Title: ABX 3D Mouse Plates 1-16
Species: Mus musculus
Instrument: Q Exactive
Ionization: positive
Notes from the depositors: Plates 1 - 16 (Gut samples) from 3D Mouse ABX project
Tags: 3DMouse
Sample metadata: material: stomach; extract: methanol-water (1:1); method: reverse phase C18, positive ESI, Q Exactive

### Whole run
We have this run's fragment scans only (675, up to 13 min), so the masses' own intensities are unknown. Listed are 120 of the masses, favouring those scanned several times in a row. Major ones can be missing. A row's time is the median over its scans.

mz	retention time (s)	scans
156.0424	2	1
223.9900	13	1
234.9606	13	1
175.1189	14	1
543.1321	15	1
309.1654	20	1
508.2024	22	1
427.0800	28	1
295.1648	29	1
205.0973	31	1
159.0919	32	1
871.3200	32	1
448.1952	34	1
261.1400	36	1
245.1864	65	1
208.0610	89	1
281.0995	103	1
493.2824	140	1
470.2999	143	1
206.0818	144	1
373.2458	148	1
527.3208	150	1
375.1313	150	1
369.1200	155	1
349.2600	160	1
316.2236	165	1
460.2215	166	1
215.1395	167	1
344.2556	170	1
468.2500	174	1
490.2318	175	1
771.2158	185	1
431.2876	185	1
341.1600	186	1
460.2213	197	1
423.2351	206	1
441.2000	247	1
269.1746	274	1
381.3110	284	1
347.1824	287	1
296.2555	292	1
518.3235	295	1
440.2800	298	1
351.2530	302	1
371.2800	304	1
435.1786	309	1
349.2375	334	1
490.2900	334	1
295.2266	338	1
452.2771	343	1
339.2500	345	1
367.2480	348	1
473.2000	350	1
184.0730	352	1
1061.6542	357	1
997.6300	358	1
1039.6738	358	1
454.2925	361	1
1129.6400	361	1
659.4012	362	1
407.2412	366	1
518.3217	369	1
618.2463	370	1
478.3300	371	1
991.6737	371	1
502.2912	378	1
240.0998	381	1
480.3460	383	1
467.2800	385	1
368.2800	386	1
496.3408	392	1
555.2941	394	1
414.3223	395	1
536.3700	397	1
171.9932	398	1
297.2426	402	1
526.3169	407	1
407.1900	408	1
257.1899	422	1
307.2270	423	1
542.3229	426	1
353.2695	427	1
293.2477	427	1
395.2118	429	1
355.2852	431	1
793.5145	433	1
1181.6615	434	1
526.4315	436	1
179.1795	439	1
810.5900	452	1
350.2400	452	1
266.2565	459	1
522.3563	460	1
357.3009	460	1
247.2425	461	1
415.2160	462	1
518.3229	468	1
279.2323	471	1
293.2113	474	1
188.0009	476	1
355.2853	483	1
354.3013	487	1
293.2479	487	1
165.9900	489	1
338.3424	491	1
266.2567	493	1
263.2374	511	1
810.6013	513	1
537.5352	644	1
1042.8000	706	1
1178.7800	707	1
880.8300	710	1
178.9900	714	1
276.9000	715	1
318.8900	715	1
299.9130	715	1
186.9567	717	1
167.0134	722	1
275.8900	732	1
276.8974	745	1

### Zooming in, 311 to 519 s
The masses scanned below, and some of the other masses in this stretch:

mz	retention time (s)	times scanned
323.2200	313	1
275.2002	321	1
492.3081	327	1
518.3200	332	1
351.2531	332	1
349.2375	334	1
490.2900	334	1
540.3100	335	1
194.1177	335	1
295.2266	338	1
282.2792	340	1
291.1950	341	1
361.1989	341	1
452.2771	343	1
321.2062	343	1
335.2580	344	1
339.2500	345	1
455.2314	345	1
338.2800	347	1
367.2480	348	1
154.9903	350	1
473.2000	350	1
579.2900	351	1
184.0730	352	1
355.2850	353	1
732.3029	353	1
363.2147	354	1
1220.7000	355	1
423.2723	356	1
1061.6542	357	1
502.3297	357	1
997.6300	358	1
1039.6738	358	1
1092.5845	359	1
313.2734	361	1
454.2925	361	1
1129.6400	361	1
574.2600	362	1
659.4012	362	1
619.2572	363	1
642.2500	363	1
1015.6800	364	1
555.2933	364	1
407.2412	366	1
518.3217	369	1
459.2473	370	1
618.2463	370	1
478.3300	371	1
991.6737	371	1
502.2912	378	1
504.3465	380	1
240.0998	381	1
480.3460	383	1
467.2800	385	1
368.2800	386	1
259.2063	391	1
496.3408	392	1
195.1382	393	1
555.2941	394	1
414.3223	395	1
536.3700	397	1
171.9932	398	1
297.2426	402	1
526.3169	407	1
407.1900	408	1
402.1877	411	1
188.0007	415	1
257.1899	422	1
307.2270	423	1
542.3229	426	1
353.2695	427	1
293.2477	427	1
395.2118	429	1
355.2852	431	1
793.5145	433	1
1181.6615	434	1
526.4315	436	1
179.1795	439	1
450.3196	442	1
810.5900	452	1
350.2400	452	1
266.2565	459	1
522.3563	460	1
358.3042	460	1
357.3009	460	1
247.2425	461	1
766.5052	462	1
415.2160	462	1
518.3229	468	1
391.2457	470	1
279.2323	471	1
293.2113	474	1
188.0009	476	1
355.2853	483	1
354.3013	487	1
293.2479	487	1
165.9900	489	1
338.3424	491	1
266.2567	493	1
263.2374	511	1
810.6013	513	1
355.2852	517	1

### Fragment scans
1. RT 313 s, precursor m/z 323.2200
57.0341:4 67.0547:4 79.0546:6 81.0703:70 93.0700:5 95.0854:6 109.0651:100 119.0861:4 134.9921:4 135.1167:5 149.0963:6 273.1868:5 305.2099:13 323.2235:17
Assigned ions: 109.0651 C7H9O+, 95.0854 C7H11+, 81.0703 C6H9+, 79.0546 C6H7+. Ion formula C19H31O4+; adduct and structure open.

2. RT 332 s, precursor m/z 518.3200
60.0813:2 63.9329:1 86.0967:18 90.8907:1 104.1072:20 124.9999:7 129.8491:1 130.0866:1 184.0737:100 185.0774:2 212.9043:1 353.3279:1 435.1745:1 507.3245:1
Best ion formula, uncertain: C24H50NNaO7P+. This ion alone may not settle the call.

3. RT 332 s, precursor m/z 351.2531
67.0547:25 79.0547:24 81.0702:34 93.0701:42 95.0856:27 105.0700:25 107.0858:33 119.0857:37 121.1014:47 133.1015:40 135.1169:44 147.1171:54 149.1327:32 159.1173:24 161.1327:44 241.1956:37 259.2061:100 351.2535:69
Fragments: 259.2061 C18H27O+, 147.1171 C11H15+. Ion C21H35O4+, likely [M+H]+ of C21H34O4; structure open.

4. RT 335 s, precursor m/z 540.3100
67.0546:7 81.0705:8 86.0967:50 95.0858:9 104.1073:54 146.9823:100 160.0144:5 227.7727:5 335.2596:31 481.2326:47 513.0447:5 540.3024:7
Fragment formulas: 481.2326 C23H39NaO7P+, 146.9823 C2H5NaO4P+, 104.1073 C5H14NO+, 86.0967 C5H12N+. A weak lead: LPC 18:3, C26H48NO7P, [M+Na]+.

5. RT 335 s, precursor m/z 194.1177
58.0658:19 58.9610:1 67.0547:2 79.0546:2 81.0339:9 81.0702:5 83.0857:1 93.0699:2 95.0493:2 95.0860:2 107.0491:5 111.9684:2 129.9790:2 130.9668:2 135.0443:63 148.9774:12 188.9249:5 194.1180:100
Assigned ions: 135.0443 C8H7O2+, 107.0491 C7H7O+, 81.0702 C6H9+, 81.0339 C5H5O+, 58.0658 C3H8N+. Tentatively (4-carboxyphenyl)methyl-trimethylazanium, C[N+](C)(C)Cc1ccc(C(=O)O)cc1 (C11H16NO2, [M]+).
Structure candidates for C11H16NO2 [M]+, most likely first: 0.54 (4-carboxyphenyl)methyl-trimethylazanium, C[N+](C)(C)Cc1ccc(C(=O)O)cc1; 0.06 (3-carboxyphenyl)methyl-trimethylazanium, C[N+](C)(C)Cc1cccc(C(=O)O)c1; 0.40 something else

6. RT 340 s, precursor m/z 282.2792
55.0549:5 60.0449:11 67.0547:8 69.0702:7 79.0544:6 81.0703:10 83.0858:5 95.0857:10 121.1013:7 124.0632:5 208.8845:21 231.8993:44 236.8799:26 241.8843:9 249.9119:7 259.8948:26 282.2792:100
Fragments: 95.0857 C7H11+, 81.0703 C6H9+, 60.0449 C2H6NO+. Ion formula C18H36NO+; adduct and structure open.

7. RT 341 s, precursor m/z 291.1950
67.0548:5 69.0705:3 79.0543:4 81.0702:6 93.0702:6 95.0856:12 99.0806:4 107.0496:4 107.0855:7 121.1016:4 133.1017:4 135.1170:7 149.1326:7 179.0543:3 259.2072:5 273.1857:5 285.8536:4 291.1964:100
Ion formula C18H27O3+; adduct and structure open.

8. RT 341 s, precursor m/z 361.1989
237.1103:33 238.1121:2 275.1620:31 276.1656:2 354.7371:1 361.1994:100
Peaks explained: 275.1620 C15H24NaO3+, 237.1103 C11H18NaO4+. Ion C19H30NaO5+, likely [M+Na]+ of C19H30O5; structure open.

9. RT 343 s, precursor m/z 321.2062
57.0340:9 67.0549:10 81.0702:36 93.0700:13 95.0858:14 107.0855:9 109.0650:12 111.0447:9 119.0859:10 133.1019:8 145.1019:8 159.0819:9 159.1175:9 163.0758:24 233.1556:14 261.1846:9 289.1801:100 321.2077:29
Assigned ions: 289.1801 C18H25O3+, 163.0758 C10H11O2+, 81.0702 C6H9+. Ion formula C19H29O4+; adduct and structure open.

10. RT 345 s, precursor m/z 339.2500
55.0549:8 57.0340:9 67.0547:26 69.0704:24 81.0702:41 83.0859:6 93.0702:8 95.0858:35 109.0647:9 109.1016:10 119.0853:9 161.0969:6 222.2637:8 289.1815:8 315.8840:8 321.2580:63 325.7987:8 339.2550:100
By mass alone: 109.1016 C8H13+, 95.0858 C7H11+, 81.0702 C6H9+, 69.0704 C5H9+, 67.0547 C5H7+.

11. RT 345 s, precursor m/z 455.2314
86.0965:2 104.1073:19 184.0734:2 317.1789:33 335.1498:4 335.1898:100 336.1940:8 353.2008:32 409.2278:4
Candidate ion formulas, none certain: C22H36N2O6P+, score 0.20. By mass alone: 104.1073 C5H14NO+.

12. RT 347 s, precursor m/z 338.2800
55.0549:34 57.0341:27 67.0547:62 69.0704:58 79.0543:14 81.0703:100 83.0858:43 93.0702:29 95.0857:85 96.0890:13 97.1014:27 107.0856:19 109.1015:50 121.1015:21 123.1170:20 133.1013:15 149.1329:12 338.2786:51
By mass alone: 109.1015 C8H13+, 95.0857 C7H11+, 81.0703 C6H9+, 69.0704 C5H9+, 67.0547 C5H7+.

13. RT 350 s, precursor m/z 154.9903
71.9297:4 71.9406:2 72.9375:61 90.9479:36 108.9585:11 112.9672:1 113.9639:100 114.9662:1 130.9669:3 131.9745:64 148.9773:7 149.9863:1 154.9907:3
Likely inorganic or metal-containing ion.

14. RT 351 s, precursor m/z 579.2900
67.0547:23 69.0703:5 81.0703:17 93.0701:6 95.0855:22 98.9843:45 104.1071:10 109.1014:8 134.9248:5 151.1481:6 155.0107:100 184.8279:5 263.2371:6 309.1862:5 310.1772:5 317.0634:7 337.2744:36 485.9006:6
Fragment formulas: 337.2744 C21H37O3+, 155.0107 C3H8O5P+, 98.9843 H4O4P+, 67.0547 C5H7+. Best ion formula, uncertain: C27H48O11P+. Likely class: Glycerophospholipids.

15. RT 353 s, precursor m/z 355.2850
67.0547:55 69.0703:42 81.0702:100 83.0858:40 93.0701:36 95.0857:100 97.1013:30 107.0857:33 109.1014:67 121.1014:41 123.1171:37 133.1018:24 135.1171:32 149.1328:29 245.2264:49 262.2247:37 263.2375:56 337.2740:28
Fragments: 109.1014 C8H13+, 95.0857 C7H11+, 81.0702 C6H9+. Ion C21H39O4+, likely [M+H]+ of C21H38O4; structure open.

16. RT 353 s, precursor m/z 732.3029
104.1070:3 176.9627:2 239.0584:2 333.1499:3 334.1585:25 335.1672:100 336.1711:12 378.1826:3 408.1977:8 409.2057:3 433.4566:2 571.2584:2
Candidate ion formulas, none certain: C40H46NO12+, score 0.46.

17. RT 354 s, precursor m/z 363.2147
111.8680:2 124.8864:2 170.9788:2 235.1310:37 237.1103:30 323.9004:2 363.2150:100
Assigned product ions: 237.1103 C11H18NaO4+, 235.1310 C12H20NaO3+. Best ion formula, uncertain: C19H32NaO5+.

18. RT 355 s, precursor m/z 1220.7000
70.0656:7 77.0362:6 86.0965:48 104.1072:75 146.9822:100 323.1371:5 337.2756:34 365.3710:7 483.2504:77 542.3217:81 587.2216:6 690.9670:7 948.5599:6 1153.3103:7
By mass alone: 104.1072 C5H14NO+, 86.0965 C5H12N+, 70.0656 C4H8N+.

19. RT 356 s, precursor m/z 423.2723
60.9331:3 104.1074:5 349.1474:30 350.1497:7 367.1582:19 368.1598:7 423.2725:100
Ion formula C22H40NaO6+; adduct and structure open. This ion alone may not settle the call.

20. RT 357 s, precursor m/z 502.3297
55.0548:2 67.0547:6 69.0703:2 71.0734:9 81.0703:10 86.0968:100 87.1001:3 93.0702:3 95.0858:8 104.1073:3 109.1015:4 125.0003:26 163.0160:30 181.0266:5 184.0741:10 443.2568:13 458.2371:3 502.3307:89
Peaks explained: 443.2568 C23H40O6P+, 163.0160 C5H8O4P+, 125.0003 C2H6O4P+, 86.0968 C5H12N+. Ion C26H49NO6P+, likely [M+H]+ of C26H48NO6P; structure open. Likely class: Glycerophospholipids.

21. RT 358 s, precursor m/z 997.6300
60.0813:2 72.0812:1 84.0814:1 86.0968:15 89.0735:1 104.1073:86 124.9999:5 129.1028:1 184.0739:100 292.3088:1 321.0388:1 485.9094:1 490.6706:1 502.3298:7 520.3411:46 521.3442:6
By mass alone: 104.1073 C5H14NO+, 86.0968 C5H12N+.

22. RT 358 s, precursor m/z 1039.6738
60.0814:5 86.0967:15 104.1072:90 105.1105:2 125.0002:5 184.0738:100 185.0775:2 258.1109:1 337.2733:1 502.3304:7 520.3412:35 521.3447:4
Best ion formula, uncertain: C52H101N2O14P2+.

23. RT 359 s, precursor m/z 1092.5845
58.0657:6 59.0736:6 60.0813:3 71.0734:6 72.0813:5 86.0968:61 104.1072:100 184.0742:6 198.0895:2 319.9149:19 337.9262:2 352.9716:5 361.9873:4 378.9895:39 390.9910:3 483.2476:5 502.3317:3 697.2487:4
By mass alone: 104.1072 C5H14NO+, 86.0968 C5H12N+, 72.0813 C4H10N+, 58.0657 C3H8N+.

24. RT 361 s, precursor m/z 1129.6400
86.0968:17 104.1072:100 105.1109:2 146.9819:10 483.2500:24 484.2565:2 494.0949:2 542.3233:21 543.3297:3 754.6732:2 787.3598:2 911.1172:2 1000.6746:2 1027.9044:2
By mass alone: 104.1072 C5H14NO+, 86.0968 C5H12N+.

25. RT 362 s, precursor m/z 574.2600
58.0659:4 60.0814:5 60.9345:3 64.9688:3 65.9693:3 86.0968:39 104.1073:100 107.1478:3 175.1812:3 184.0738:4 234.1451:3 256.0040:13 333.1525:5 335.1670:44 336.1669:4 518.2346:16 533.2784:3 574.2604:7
By mass alone: 104.1073 C5H14NO+, 86.0968 C5H12N+, 60.0814 C3H10N+.

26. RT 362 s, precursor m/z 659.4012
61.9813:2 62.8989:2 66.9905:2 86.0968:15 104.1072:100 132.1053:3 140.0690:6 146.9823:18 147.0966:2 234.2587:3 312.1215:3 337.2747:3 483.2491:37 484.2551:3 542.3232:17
By mass alone: 104.1072 C5H14NO+, 86.0968 C5H12N+.

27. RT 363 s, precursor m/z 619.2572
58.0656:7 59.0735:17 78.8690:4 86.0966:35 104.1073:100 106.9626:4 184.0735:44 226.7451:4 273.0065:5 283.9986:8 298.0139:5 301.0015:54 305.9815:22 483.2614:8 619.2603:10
By mass alone: 104.1073 C5H14NO+, 86.0966 C5H12N+, 58.0656 C3H8N+.

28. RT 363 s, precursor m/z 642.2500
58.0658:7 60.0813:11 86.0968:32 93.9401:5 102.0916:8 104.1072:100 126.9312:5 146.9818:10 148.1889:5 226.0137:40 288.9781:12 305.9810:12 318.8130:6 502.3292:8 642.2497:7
By mass alone: 104.1072 C5H14NO+, 86.0968 C5H12N+, 60.0813 C3H10N+, 58.0658 C3H8N+.

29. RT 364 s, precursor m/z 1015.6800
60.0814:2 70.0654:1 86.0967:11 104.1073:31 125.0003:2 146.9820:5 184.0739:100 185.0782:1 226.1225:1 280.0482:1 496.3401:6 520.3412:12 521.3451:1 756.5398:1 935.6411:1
A weak lead: LPC 17:1 or its isomer PC O-17:1, C25H50NO7P, [2M+H]+. This ion alone may not settle the call.

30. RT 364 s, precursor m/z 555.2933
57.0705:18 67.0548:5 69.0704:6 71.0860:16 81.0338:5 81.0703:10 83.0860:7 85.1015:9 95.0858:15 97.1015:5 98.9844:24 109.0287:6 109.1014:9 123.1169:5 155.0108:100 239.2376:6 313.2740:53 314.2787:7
Peaks explained: 313.2740 C19H37O3+, 155.0108 C3H8O5P+, 98.9844 H4O4P+, 95.0858 C7H11+, 71.0860 C5H11+, 57.0705 C4H9+. Likely the lipid LPI 16:0 (C25H49O12P, [M+H-H2O]+).

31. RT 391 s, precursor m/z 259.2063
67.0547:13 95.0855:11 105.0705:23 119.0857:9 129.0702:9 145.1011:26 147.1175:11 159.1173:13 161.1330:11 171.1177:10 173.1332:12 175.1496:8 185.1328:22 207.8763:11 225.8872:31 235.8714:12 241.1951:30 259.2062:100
Fragment formulas: 241.1951 C18H25+, 145.1011 C11H13+. Ion formula C18H27O+; adduct and structure open.

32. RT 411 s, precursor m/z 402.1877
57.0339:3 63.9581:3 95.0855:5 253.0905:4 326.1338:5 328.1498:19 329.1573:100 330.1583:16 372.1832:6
Candidate ion formulas, none certain: C17H28N3O8+, score 0.19.

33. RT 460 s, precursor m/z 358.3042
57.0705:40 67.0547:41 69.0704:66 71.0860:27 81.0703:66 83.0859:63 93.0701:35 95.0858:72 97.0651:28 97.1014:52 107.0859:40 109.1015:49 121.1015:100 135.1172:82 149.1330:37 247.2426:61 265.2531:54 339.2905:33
Likely the lipid MG 18:1 (C21H40O4, [M+H]+). What was isolated is the M+1 isotope of that ion.

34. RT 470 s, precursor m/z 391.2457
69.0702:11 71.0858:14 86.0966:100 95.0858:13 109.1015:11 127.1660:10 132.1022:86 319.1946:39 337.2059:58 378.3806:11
By mass alone: 109.1015 C8H13+, 95.0858 C7H11+, 86.0966 C5H12N+, 71.0858 C5H11+, 69.0702 C5H9+.

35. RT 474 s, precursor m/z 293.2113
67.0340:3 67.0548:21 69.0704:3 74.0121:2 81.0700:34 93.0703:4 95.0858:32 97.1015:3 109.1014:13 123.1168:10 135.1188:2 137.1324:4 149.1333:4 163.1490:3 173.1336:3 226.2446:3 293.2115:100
Ion formula C18H29O3+; adduct and structure open. A better scan would help confirm this.

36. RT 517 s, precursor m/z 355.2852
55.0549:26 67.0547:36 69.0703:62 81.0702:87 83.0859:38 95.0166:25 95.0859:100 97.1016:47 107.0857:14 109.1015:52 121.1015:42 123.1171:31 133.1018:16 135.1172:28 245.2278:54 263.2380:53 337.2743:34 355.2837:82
Assigned product ions: 245.2278 C18H29+, 95.0859 C7H11+, 81.0702 C6H9+, 69.0703 C5H9+. Ion C21H39O4+, likely [M+H]+ of C21H38O4; structure open.

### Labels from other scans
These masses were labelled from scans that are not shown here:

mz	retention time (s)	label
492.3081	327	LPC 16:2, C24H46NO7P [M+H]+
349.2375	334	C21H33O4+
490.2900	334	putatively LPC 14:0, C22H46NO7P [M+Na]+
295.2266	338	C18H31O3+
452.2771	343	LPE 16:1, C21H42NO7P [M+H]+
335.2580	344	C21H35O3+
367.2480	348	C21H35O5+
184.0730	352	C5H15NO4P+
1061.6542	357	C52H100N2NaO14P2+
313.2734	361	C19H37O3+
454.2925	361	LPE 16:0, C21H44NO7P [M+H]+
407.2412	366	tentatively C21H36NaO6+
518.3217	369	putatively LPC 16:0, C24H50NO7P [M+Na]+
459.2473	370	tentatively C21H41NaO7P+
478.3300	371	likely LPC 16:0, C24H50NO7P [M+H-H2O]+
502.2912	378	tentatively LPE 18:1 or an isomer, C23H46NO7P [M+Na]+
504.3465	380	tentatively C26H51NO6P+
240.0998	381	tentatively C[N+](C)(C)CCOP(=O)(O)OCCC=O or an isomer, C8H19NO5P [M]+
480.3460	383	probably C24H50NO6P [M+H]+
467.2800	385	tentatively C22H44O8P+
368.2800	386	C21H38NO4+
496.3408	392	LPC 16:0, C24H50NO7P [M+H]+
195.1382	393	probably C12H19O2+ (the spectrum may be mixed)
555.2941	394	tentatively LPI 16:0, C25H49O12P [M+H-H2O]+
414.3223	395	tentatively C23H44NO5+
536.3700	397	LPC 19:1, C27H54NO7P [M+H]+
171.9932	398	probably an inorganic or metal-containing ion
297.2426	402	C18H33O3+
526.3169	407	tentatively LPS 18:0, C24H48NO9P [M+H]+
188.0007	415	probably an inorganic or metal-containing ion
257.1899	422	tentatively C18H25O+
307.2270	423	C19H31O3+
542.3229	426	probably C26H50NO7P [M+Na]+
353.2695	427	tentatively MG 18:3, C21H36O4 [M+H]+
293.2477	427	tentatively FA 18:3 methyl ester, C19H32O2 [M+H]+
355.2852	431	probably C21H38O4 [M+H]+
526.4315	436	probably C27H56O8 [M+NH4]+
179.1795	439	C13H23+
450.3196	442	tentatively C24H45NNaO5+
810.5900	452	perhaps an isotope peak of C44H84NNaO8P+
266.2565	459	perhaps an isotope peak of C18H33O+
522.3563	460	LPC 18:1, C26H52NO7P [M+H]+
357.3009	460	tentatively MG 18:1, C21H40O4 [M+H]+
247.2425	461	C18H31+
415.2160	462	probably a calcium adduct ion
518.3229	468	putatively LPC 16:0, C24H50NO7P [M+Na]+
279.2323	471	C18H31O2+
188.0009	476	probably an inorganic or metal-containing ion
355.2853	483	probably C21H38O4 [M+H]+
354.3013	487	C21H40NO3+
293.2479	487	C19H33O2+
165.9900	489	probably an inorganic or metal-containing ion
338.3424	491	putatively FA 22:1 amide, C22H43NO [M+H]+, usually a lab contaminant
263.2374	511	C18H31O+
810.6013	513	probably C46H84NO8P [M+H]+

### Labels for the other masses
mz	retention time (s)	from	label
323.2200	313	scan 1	C19H31O4+
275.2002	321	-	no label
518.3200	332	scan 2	tentatively C24H50NNaO7P+
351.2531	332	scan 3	probably C21H34O4 [M+H]+
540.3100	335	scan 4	tentatively LPC 18:3, C26H48NO7P [M+Na]+
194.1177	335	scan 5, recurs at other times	tentatively (4-carboxyphenyl)methyl-trimethylazanium, C11H16NO2 [M]+, usually a lab contaminant (perhaps background, or a peak's tail)
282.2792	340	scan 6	probably C18H36NO+
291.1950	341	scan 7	C18H27O3+
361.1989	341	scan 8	probably C19H30O5 [M+Na]+
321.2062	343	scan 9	C19H29O4+
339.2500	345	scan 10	no label
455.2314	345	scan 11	no label
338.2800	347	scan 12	no label
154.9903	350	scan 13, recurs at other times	probably an inorganic or metal-containing ion (perhaps background, or a peak's tail)
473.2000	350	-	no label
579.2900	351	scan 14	tentatively C27H48O11P+
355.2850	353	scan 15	probably C21H38O4 [M+H]+
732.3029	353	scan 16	no label
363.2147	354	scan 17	tentatively C19H32NaO5+
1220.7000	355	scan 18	no label
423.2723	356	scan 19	probably C22H40NaO6+
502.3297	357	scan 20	probably C26H48NO6P [M+H]+
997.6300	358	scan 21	no label
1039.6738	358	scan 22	tentatively C52H101N2O14P2+
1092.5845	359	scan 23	no label
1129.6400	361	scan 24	no label
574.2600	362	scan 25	no label
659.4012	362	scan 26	no label
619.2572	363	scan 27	no label
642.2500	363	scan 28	no label
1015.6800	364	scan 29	tentatively LPC 17:1 or its isomer PC O-17:1, C25H50NO7P [2M+H]+
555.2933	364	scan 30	likely LPI 16:0, C25H49O12P [M+H-H2O]+
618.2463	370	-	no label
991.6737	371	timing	probably [2M+H]+ of the molecule that gives 518.3217 (putatively LPC 16:0)
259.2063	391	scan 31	C18H27O+
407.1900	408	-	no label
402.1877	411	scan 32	no label
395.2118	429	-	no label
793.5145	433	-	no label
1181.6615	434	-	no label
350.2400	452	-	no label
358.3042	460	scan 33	perhaps an isotope peak of C21H41O4+
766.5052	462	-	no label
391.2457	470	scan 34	no label
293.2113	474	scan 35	probably C18H29O3+
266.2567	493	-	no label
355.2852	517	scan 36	probably C21H38O4 [M+H]+

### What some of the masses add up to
- At 369 s, 2 masses probably come from one molecule, putatively LPC 16:0 (C24H50NO7P): 518.3217 [M+Na]+ and 991.6737 [2M+H]+.